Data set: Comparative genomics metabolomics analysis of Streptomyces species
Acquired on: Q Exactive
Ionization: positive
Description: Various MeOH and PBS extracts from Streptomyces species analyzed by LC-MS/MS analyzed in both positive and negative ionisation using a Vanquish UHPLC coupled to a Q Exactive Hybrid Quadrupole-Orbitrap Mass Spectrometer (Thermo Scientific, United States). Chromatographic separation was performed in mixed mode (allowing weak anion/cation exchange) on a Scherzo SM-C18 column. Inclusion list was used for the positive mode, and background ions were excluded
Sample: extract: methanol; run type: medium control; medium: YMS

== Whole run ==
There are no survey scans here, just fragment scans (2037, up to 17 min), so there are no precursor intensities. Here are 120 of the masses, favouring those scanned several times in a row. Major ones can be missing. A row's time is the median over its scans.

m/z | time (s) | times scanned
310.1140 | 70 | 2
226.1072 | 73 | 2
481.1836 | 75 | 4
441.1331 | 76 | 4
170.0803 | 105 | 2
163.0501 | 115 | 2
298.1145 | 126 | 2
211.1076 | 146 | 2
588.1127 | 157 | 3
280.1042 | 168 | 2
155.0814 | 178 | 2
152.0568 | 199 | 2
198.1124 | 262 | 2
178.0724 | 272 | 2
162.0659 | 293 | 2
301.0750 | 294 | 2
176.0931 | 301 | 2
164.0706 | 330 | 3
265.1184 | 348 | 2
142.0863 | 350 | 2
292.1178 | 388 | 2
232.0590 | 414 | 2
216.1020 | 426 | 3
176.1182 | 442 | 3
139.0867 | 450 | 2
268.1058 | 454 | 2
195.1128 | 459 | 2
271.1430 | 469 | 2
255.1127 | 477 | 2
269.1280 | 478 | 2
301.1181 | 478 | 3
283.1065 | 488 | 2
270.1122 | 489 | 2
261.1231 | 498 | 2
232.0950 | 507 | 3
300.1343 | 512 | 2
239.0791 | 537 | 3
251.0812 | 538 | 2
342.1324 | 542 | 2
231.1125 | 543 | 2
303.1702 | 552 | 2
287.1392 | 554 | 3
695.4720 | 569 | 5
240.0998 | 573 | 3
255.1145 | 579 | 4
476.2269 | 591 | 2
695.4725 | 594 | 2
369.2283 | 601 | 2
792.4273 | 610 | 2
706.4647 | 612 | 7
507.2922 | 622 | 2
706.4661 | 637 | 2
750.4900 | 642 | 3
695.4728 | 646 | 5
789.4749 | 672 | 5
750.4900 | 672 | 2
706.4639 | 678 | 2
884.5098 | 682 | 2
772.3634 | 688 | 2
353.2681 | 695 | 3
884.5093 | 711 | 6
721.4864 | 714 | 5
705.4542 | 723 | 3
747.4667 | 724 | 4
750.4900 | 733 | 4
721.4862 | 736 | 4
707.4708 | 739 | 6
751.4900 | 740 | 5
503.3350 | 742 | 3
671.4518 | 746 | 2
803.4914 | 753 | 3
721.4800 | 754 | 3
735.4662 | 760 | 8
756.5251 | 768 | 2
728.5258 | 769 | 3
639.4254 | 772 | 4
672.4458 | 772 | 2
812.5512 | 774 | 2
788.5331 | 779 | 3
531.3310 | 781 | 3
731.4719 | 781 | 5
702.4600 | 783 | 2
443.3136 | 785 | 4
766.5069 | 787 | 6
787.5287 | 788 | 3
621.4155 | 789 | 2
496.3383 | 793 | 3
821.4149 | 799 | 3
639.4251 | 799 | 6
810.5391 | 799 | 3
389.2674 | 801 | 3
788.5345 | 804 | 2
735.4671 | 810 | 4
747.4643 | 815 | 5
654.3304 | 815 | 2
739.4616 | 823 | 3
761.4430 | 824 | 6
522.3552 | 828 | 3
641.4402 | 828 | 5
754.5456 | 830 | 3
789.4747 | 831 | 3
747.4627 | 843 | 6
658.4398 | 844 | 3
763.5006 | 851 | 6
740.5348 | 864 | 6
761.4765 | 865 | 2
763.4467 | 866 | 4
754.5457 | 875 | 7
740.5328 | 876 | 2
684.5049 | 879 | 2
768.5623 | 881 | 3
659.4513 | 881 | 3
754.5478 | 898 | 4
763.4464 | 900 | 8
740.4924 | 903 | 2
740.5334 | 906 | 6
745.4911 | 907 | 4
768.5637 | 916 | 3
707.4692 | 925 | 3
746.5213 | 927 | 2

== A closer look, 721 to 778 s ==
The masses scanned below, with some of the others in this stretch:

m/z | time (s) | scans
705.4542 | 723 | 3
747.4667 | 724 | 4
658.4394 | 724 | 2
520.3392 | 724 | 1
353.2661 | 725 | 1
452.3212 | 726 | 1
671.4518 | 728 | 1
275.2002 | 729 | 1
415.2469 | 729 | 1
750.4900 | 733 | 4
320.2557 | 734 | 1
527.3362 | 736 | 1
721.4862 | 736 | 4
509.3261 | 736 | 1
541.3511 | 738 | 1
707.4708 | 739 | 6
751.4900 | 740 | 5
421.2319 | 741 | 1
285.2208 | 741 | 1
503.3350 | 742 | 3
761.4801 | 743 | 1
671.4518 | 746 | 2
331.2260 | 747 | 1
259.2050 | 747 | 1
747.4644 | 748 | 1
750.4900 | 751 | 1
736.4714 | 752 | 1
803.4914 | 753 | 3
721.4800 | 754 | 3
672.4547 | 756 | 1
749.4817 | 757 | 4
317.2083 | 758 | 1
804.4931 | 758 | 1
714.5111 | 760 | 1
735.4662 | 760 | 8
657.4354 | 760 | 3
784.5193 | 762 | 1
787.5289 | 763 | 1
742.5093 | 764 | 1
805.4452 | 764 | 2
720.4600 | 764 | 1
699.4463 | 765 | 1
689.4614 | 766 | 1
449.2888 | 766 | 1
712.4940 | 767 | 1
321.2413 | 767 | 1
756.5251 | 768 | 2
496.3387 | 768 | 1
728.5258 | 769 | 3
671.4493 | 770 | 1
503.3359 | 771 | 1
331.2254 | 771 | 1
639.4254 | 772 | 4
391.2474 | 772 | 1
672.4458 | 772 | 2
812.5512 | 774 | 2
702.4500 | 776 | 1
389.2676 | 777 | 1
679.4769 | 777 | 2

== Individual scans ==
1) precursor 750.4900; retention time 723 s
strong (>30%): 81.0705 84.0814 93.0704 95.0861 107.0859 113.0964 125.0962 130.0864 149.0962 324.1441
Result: By mass alone: 130.0864 C6H12NO2+, 125.0962 C8H13O+, 113.0964 C7H13O+, 107.0859 C8H11+, 84.0814 C5H10N+. Often a marker: 84.0814 (lysine or pipecolate immonium); isomers are possible. Tentative formulas, best first: C38H73NO11P+ 0.22; C40H68N3O10+ 0.09.

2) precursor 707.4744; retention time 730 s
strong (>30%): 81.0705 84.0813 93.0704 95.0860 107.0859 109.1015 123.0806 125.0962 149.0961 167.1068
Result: By mass alone: 149.0961 C10H13O+, 125.0962 C8H13O+, 123.0806 C8H11O+, 107.0859 C8H11+, 95.0860 C7H11+.

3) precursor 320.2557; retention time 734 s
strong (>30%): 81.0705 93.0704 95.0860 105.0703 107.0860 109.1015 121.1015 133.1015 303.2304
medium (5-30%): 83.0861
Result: Precursor loses NH3 to 303.2304. By mass alone: 109.1015 C8H13+, 107.0860 C8H11+, 95.0860 C7H11+, 93.0704 C7H9+, 81.0705 C6H9+. Tentative formulas, best first: C18H35NNaO2+ 0.11.

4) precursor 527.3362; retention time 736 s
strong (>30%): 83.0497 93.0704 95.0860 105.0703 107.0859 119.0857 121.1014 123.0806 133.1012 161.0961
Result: Assigned product ions: 161.0961 C11H13O+, 133.1012 C10H13+, 123.0806 C8H11O+, 119.0857 C9H11+, 107.0859 C8H11+, 95.0860 C7H11+. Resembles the [M+H-2H2O]+ spectrum of Cucurbitacin IIb (CC(C)(O)CCC(=O)C(C)(O)C1C(O)CC2(C)C3CC=C4C(CC(O)C(O)C4(C)C)C3(C)C(=O)CC12C, m/z 485.3262); the precursor differs by +C2H2O. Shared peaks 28, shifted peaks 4. That gives C32H47O6+. The link is tentative.

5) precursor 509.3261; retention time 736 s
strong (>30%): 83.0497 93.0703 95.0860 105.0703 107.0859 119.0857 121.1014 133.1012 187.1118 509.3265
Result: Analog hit: Alisol F 24-acetate | CC(=O)OC(C1CC(C)C2=C3CC(O)C4C5(C)CCC(=O)C(C)(C)C5CCC4(C)C3(C)CC2O1)C(C)(C)O | [M+H-H2O]+ | delta -4.0313 | -H4. 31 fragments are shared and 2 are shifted. That gives C32H45O5+. The formula is firmer than the structure.

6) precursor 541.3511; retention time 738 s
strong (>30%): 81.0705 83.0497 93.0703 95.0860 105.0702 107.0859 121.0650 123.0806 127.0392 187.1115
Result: Ion C33H49O6+, likely [M+H]+ of C33H48O6; structure open. Estimated probability 0.73.
Possible structures for C33H48O6 [M+H]+ (probability): Leptomycin, CCC(C=CC1OC(=O)C=CC1C)=CC(C)CC=CC(C)=CC(C)C(=O)C(C)C(O)C(C)CC(C)=CC(=O)O: 0.19; not listed: 0.81

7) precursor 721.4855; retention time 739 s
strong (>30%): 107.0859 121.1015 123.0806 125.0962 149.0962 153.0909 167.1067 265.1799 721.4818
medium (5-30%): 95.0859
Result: Ion C41H69O10+, likely [M+H-H2O]+ of C41H70O11; structure open. Estimated probability 0.83.
Possible structures for C41H70O11 [M+H-H2O]+ (probability): COC1CC(CC2CCC(C)C(C(C)C(=O)O)O2)OC2(OC(C)(C3CCC(C)(C4OC(C5OC(CO)(OC)C(C)CC5C)CC4C)O3)CC2C)C1C: 0.08; COCC1(O)OC(C2CC(C)C(C3(C)CCC(C4(C)CC(C)C5(OC(CC6CCC(C)C(C(C)C(=O)O)O6)CC(OC)C5C)O4)O3)O2)C(C)CC1C: 0.04; COC(=O)C(C)C1OC(CC2CC(OC)C(C)C3(O2)OC(C)(C2CCC(C)(C4OC(C5OC(O)(CO)C(C)CC5C)CC4C)O2)CC3C)CCC1C (in silico): 0.03; not listed: 0.85

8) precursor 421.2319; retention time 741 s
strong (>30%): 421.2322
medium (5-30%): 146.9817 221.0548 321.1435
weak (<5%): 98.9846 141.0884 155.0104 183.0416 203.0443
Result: Fragments: 321.1435 C12H27NaO6P+, 221.0548 C6H15NaO5P+, 203.0443 C6H13NaO4P+, 146.9817 C2H5NaO4P+. Ion C18H39NaO7P+, likely [M+Na]+ of C18H39O7P; structure open. Estimated probability 1.00. Class: Organic phosphoric acids and derivatives.
Possible structures for C18H39O7P [M+Na]+ (probability): Tri(butoxyethyl)phosphate, CCCCOCCOP(=O)(OCCOCCCC)OCCOCCCC: 0.17; not listed: 0.83

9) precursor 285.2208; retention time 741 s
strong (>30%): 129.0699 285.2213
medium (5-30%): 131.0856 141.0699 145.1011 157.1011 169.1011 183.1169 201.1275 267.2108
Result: Fragments: 267.2108 C20H27+, 145.1011 C11H13+, 129.0699 C10H9+. Ion formula C20H29O+; adduct and structure open. Estimated probability 1.00.

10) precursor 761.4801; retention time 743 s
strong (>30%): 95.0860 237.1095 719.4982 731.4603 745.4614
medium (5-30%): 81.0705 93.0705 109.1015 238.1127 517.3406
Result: By mass alone: 109.1015 C8H13+, 95.0860 C7H11+, 93.0705 C7H9+, 81.0705 C6H9+.

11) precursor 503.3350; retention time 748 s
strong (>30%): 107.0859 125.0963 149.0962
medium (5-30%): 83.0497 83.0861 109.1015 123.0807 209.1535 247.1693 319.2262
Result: Tentative composition C30H47O6+. A better scan would help confirm this. Estimated probability 0.85.

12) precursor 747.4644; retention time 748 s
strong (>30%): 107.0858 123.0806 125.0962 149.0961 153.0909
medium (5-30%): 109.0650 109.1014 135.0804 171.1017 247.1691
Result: By mass alone: 149.0961 C10H13O+, 135.0804 C9H11O+, 125.0962 C8H13O+, 123.0806 C8H11O+, 107.0858 C8H11+. Tentative formulas, best first: C35H72O14P+ 0.22; C40H68NaO11+ 0.10.

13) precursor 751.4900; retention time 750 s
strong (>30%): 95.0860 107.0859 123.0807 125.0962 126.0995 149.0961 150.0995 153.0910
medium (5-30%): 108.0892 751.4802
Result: By mass alone: 149.0961 C10H13O+, 125.0962 C8H13O+, 123.0807 C8H11O+, 107.0859 C8H11+, 95.0860 C7H11+.

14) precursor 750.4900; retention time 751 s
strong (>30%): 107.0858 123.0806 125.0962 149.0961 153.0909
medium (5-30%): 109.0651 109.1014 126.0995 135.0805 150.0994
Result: By mass alone: 149.0961 C10H13O+, 125.0962 C8H13O+, 123.0806 C8H11O+, 109.1014 C8H13+, 107.0858 C8H11+.

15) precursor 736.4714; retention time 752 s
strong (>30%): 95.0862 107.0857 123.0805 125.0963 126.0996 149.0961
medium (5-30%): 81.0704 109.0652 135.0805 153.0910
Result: Ion C41H67O11+, likely [M+H]+ of C41H66O11; structure open. What was isolated is the M+1 isotope of that ion. Estimated probability 0.75.

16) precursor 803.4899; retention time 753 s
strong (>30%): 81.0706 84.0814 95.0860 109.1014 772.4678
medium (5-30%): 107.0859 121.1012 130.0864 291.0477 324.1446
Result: By mass alone: 109.1014 C8H13+, 107.0859 C8H11+, 95.0860 C7H11+, 84.0814 C5H10N+, 81.0706 C6H9+. Often a marker: 84.0814 (lysine or pipecolate immonium); isomers are possible.

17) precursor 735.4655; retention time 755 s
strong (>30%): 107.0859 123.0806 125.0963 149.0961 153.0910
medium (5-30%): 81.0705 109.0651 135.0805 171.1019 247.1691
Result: Fragment formulas: 149.0961 C10H13O+, 125.0963 C8H13O+, 107.0859 C8H11+. Ion C41H67O11+, likely [M+H]+ of C41H66O11; structure open. Estimated probability 0.82.

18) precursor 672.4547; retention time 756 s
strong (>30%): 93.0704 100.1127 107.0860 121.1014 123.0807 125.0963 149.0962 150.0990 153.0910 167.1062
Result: By mass alone: 149.0962 C10H13O+, 125.0963 C8H13O+, 123.0807 C8H11O+, 121.1014 C9H13+, 107.0860 C8H11+.

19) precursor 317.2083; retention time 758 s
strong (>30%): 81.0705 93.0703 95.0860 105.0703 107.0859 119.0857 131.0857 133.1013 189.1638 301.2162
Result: Tentative composition C18H30NaO3+. This ion alone may not settle the call. Estimated probability 0.85.

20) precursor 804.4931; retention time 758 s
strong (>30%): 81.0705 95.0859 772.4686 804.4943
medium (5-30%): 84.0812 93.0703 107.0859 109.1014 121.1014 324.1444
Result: Precursor loses CH4O to 772.4686. By mass alone: 109.1014 C8H13+, 95.0859 C7H11+, 93.0703 C7H9+, 84.0812 C5H10N+, 81.0705 C6H9+. Often a marker: 84.0812 (lysine or pipecolate immonium); isomers are possible.

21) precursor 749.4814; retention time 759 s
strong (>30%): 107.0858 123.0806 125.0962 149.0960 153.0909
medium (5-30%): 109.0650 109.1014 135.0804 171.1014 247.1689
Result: Ion formula C42H69O11+; adduct and structure open. Estimated probability 0.96.

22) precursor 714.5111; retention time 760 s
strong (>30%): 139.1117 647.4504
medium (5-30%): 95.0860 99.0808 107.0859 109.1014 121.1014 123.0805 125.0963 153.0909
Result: By mass alone: 139.1117 C9H15O+, 125.0963 C8H13O+, 121.1014 C9H13+, 107.0859 C8H11+, 99.0808 C6H11O+.

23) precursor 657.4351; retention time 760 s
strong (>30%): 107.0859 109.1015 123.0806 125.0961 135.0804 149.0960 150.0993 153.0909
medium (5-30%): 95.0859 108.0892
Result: Peaks explained: 149.0960 C10H13O+, 109.1015 C8H13+. [M+H]+ of C39H60O8; a weak lead is C=CC=CCCC1OC2CCC3(C)OC4C(O)CC5(C)OC(CCC=C(C)C(C)=CC=O)C(C)CC5OC4CC3OC2CCC1(C)O or something close to it. Estimated probability 0.51.
Possible structures for C39H60O8 [M+H]+ (probability): C=CC=CCCC1OC2CCC3(C)OC4C(O)CC5(C)OC(CCC=C(C)C(C)=CC=O)C(C)CC5OC4CC3OC2CCC1(C)O: 0.17; C=CC=CCCC1CC(C)(O)CC2OC3CC4OC5CC(C)C(CCC=C(C)C(C)=CC=O)OC5(C)CC(O)C4OC3(C)CCC2O1: 0.10; not listed: 0.73

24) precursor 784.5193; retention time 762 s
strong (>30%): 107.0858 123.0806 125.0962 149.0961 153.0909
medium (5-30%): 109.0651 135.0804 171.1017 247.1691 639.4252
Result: [M+NH4]+ of C42H70O12; a weak lead is COC1CC(CC2CCC(C)C(C(C)C(=O)O)O2)OC2(OC(C)(C3CCC(C)(C4OC(C5OC(O)(COC(C)=O)C(C)CC5C)CC4C)O3)CC2C)C1C or something close to it. Estimated probability 0.52.
Possible structures for C42H70O12 [M+NH4]+ (probability): COC1CC(CC2CCC(C)C(C(C)C(=O)O)O2)OC2(OC(C)(C3CCC(C)(C4OC(C5OC(O)(COC(C)=O)C(C)CC5C)CC4C)O3)CC2C)C1C: 0.39; not listed: 0.61

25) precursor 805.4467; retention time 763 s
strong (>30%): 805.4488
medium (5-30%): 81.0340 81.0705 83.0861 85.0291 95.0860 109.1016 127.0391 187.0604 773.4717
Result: By mass alone: 127.0391 C6H7O3+, 109.1016 C8H13+, 95.0860 C7H11+, 83.0861 C6H11+, 81.0705 C6H9+.

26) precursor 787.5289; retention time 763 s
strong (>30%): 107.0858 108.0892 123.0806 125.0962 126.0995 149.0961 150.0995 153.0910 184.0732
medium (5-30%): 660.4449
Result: By mass alone: 149.0961 C10H13O+, 125.0962 C8H13O+, 123.0806 C8H11O+, 107.0858 C8H11+.

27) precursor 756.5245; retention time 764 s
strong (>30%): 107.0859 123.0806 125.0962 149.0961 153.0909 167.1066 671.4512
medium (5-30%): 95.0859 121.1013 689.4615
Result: Ion C41H74NO11+, likely [M+NH4]+ of C41H70O11; structure open. Estimated probability 0.96.
Possible structures for C41H70O11 [M+NH4]+ (probability): COC1CC(CC2CCC(C)C(C(C)C(=O)O)O2)OC2(OC(C)(C3CCC(C)(C4OC(C5OC(CO)(OC)C(C)CC5C)CC4C)O3)CC2C)C1C: 0.08; COCC1(O)OC(C2CC(C)C(C3(C)CCC(C4(C)CC(C)C5(OC(CC6CCC(C)C(C(C)C(=O)O)O6)CC(OC)C5C)O4)O3)O2)C(C)CC1C: 0.04; COC(=O)C(C)C1OC(CC2CC(OC)C(C)C3(O2)OC(C)(C2CCC(C)(C4OC(C5OC(O)(CO)C(C)CC5C)CC4C)O2)CC3C)CCC1C (in silico): 0.04; COC1CC(CC(O)CCC(C)C=C(C)C(=O)O)OC2(OC(C)(C3CCC(C)(C4OC(C5OC(OC)(OC)C(C)CC5C)CC4C)O3)CC2C)C1C: 0.04; not listed: 0.80

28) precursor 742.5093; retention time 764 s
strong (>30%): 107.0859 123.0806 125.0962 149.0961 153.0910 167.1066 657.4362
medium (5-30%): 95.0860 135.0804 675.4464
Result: Assigned product ions: 657.4362 C39H61O8+, 153.0910 C9H13O2+, 149.0961 C10H13O+, 125.0962 C8H13O+, 123.0806 C8H11O+, 107.0859 C8H11+. [M+NH4]+ of C40H68O11; best candidate, uncertain: Nigericin, COC1CC(CC2CCC(C)C(C(C)C(=O)O)O2)OC2(OC(C)(C3CCC(C)(C4OC(C5OC(O)(CO)C(C)CC5C)CC4C)O3)CC2C)C1C. Estimated probability 0.53.
Possible structures for C40H68O11 [M+NH4]+ (probability): Nigericin, COC1CC(CC2CCC(C)C(C(C)C(=O)O)O2)OC2(OC(C)(C3CCC(C)(C4OC(C5OC(O)(CO)C(C)CC5C)CC4C)O3)CC2C)C1C: 0.53; Abierixin, COC1CC(CC(O)CCC(C)C=C(C)C(=O)O)OC2(OC(C)(C3CCC(C)(C4OC(C5OC(O)(CO)C(C)CC5C)CC4C)O3)CC2C)C1C: 0.12; CC1CC(C)C(O)(CO)OC1C1CC(C)C(C2(C)CCC(C3(C)CC(C)C4(OC(CC5CCC(C)C(C(C)C(=O)O)O5)CC(CO)C4C)O3)O2)O1: 0.04; not listed: 0.31

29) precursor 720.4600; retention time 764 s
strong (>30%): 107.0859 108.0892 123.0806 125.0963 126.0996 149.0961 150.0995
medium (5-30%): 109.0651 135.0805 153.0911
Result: By mass alone: 149.0961 C10H13O+, 125.0963 C8H13O+, 123.0806 C8H11O+, 109.0651 C7H9O+, 107.0859 C8H11+.

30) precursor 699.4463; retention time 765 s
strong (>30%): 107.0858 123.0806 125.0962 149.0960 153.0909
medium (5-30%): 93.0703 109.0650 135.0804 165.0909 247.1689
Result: Elutes with scan 17, and together they fit one molecule, C41H66O11, as [M+H]+ there and [M+H-2H2O]+ here. So this ion is probably C41H63O9+.

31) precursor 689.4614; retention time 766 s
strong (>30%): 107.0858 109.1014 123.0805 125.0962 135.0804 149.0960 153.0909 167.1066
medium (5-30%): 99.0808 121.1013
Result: Ion formula C40H65O9+; adduct and structure open. Estimated probability 0.94.

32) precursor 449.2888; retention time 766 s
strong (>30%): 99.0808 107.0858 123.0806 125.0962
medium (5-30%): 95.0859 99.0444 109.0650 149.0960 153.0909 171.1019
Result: The ion is best explained as C26H41O6+.

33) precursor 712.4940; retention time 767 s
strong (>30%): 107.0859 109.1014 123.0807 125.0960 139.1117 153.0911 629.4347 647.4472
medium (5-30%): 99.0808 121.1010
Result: By mass alone: 139.1117 C9H15O+, 125.0960 C8H13O+, 123.0807 C8H11O+, 109.1014 C8H13+, 107.0859 C8H11+. Tentative formulas, best first: C46H66NO5+ 0.47.

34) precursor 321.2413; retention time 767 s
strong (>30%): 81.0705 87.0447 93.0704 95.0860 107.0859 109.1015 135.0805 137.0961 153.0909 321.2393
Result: Ion C20H33O3+, likely [M+H]+ of C20H32O3; structure open. Estimated probability 0.72.

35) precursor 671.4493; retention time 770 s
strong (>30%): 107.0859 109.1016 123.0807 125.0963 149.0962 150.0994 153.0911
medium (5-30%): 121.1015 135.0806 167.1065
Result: By mass alone: 149.0962 C10H13O+, 125.0963 C8H13O+, 123.0807 C8H11O+, 109.1016 C8H13+, 107.0859 C8H11+. Tentative formulas, best first: C33H68O11P+ 0.40; C38H64NaO8+ 0.28.

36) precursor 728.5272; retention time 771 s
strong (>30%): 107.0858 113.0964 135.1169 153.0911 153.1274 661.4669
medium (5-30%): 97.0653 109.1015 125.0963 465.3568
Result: By mass alone: 153.1274 C10H17O+, 135.1169 C10H15+, 125.0963 C8H13O+, 113.0964 C7H13O+, 107.0858 C8H11+. Tentative formulas, best first: C38H75NNaO10+ 0.20.

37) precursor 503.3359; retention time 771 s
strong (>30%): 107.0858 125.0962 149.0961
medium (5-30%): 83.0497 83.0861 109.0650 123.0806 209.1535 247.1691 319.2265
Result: Tentative composition C30H47O6+. A better scan would help confirm this. Estimated probability 0.76.

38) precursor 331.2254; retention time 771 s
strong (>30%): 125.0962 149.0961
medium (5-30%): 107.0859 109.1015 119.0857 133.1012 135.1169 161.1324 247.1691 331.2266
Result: Tentative composition C21H31O3+. Estimated probability 0.78.

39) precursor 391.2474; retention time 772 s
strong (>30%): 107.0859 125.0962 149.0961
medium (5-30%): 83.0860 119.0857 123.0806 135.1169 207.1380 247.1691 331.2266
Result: Fragments: 247.1691 C16H23O2+, 149.0961 C10H13O+, 135.1169 C10H15+, 125.0962 C8H13O+, 123.0806 C8H11O+, 107.0859 C8H11+. Tentative composition C23H35O5+. Estimated probability 0.79.

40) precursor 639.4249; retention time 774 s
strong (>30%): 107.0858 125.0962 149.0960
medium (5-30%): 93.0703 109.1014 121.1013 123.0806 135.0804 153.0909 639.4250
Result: Tentative composition C39H59O7+. This ion alone may not settle the call. Estimated probability 0.73.

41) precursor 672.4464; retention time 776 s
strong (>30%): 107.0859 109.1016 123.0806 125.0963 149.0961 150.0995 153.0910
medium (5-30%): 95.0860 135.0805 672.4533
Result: By mass alone: 149.0961 C10H13O+, 125.0963 C8H13O+, 123.0806 C8H11O+, 109.1016 C8H13+, 107.0859 C8H11+. Tentative formulas, best first: C39H62NO8+ 0.67. If right, neutral C39H61NO8, [M+H]+.

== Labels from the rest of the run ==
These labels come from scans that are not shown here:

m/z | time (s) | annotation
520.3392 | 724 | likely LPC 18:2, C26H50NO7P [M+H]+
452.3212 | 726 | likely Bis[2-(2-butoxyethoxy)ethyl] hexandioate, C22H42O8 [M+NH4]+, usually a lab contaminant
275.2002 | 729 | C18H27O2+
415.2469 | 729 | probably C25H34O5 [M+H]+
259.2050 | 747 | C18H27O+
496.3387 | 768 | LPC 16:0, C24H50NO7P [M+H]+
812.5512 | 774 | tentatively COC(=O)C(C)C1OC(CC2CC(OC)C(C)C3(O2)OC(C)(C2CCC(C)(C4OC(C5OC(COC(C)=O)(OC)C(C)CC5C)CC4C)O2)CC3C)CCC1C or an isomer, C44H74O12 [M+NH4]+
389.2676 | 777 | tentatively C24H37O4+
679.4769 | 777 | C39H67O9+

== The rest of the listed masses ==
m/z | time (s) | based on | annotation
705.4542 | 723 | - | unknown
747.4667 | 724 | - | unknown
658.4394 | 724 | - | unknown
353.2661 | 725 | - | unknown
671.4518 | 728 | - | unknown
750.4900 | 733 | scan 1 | unknown
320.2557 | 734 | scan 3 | unknown
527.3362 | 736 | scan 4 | C32H47O6+
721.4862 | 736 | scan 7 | probably C41H70O11 [M+H-H2O]+
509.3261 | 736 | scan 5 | C32H45O5+
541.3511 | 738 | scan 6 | probably C33H48O6 [M+H]+
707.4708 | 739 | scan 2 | unknown
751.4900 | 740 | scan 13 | unknown
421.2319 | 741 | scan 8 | probably C18H39O7P [M+Na]+
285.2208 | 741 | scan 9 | C20H29O+
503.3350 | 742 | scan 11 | tentatively C30H47O6+
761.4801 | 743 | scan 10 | unknown
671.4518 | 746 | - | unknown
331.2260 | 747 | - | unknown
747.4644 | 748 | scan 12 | unknown
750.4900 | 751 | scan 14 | unknown
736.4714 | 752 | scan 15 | perhaps an isotope peak of C41H67O11+
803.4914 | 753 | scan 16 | unknown
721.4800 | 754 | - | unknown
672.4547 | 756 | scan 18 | unknown
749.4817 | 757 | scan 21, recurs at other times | C42H69O11+ (perhaps background, or a peak's tail)
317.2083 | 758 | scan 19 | tentatively C18H30NaO3+
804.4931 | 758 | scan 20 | unknown
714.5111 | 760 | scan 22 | unknown
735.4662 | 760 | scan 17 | probably C41H66O11 [M+H]+
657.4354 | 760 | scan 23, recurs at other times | tentatively C=CC=CCCC1OC2CCC3(C)OC4C(O)CC5(C)OC(CCC=C(C)C(C)=CC=O)C(C)CC5OC4CC3OC2CCC1(C)O or an isomer, C39H60O8 [M+H]+ (perhaps background, or a peak's tail)
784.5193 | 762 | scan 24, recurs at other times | tentatively COC1CC(CC2CCC(C)C(C(C)C(=O)O)O2)OC2(OC(C)(C3CCC(C)(C4OC(C5OC(O)(COC(C)=O)C(C)CC5C)CC4C)O3)CC2C)C1C or an isomer, C42H70O12 [M+NH4]+ (perhaps background, or a peak's tail)
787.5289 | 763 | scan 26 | unknown
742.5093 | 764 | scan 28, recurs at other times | tentatively Nigericin, C40H68O11 [M+NH4]+ (perhaps background, or a peak's tail)
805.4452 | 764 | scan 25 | unknown
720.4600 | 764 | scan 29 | unknown
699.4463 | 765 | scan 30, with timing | probably [M+H-2H2O]+ of the molecule that gives 735.4662 (C41H66O11)
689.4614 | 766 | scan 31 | C40H65O9+
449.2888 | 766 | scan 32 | C26H41O6+
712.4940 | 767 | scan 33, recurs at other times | unknown (perhaps background, or a peak's tail)
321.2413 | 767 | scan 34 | probably C20H32O3 [M+H]+
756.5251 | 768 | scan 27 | probably C41H70O11 [M+NH4]+
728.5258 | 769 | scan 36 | unknown
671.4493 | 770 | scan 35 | unknown
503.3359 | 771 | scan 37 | tentatively C30H47O6+
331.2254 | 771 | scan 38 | tentatively C21H31O3+
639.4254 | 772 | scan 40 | tentatively C39H59O7+
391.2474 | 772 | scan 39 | tentatively C23H35O5+
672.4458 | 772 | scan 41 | unknown
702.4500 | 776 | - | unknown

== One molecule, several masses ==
- At 760 s, 2 masses probably come from one molecule, C41H66O11: 735.4662 [M+H]+ and 699.4463 [M+H-2H2O]+.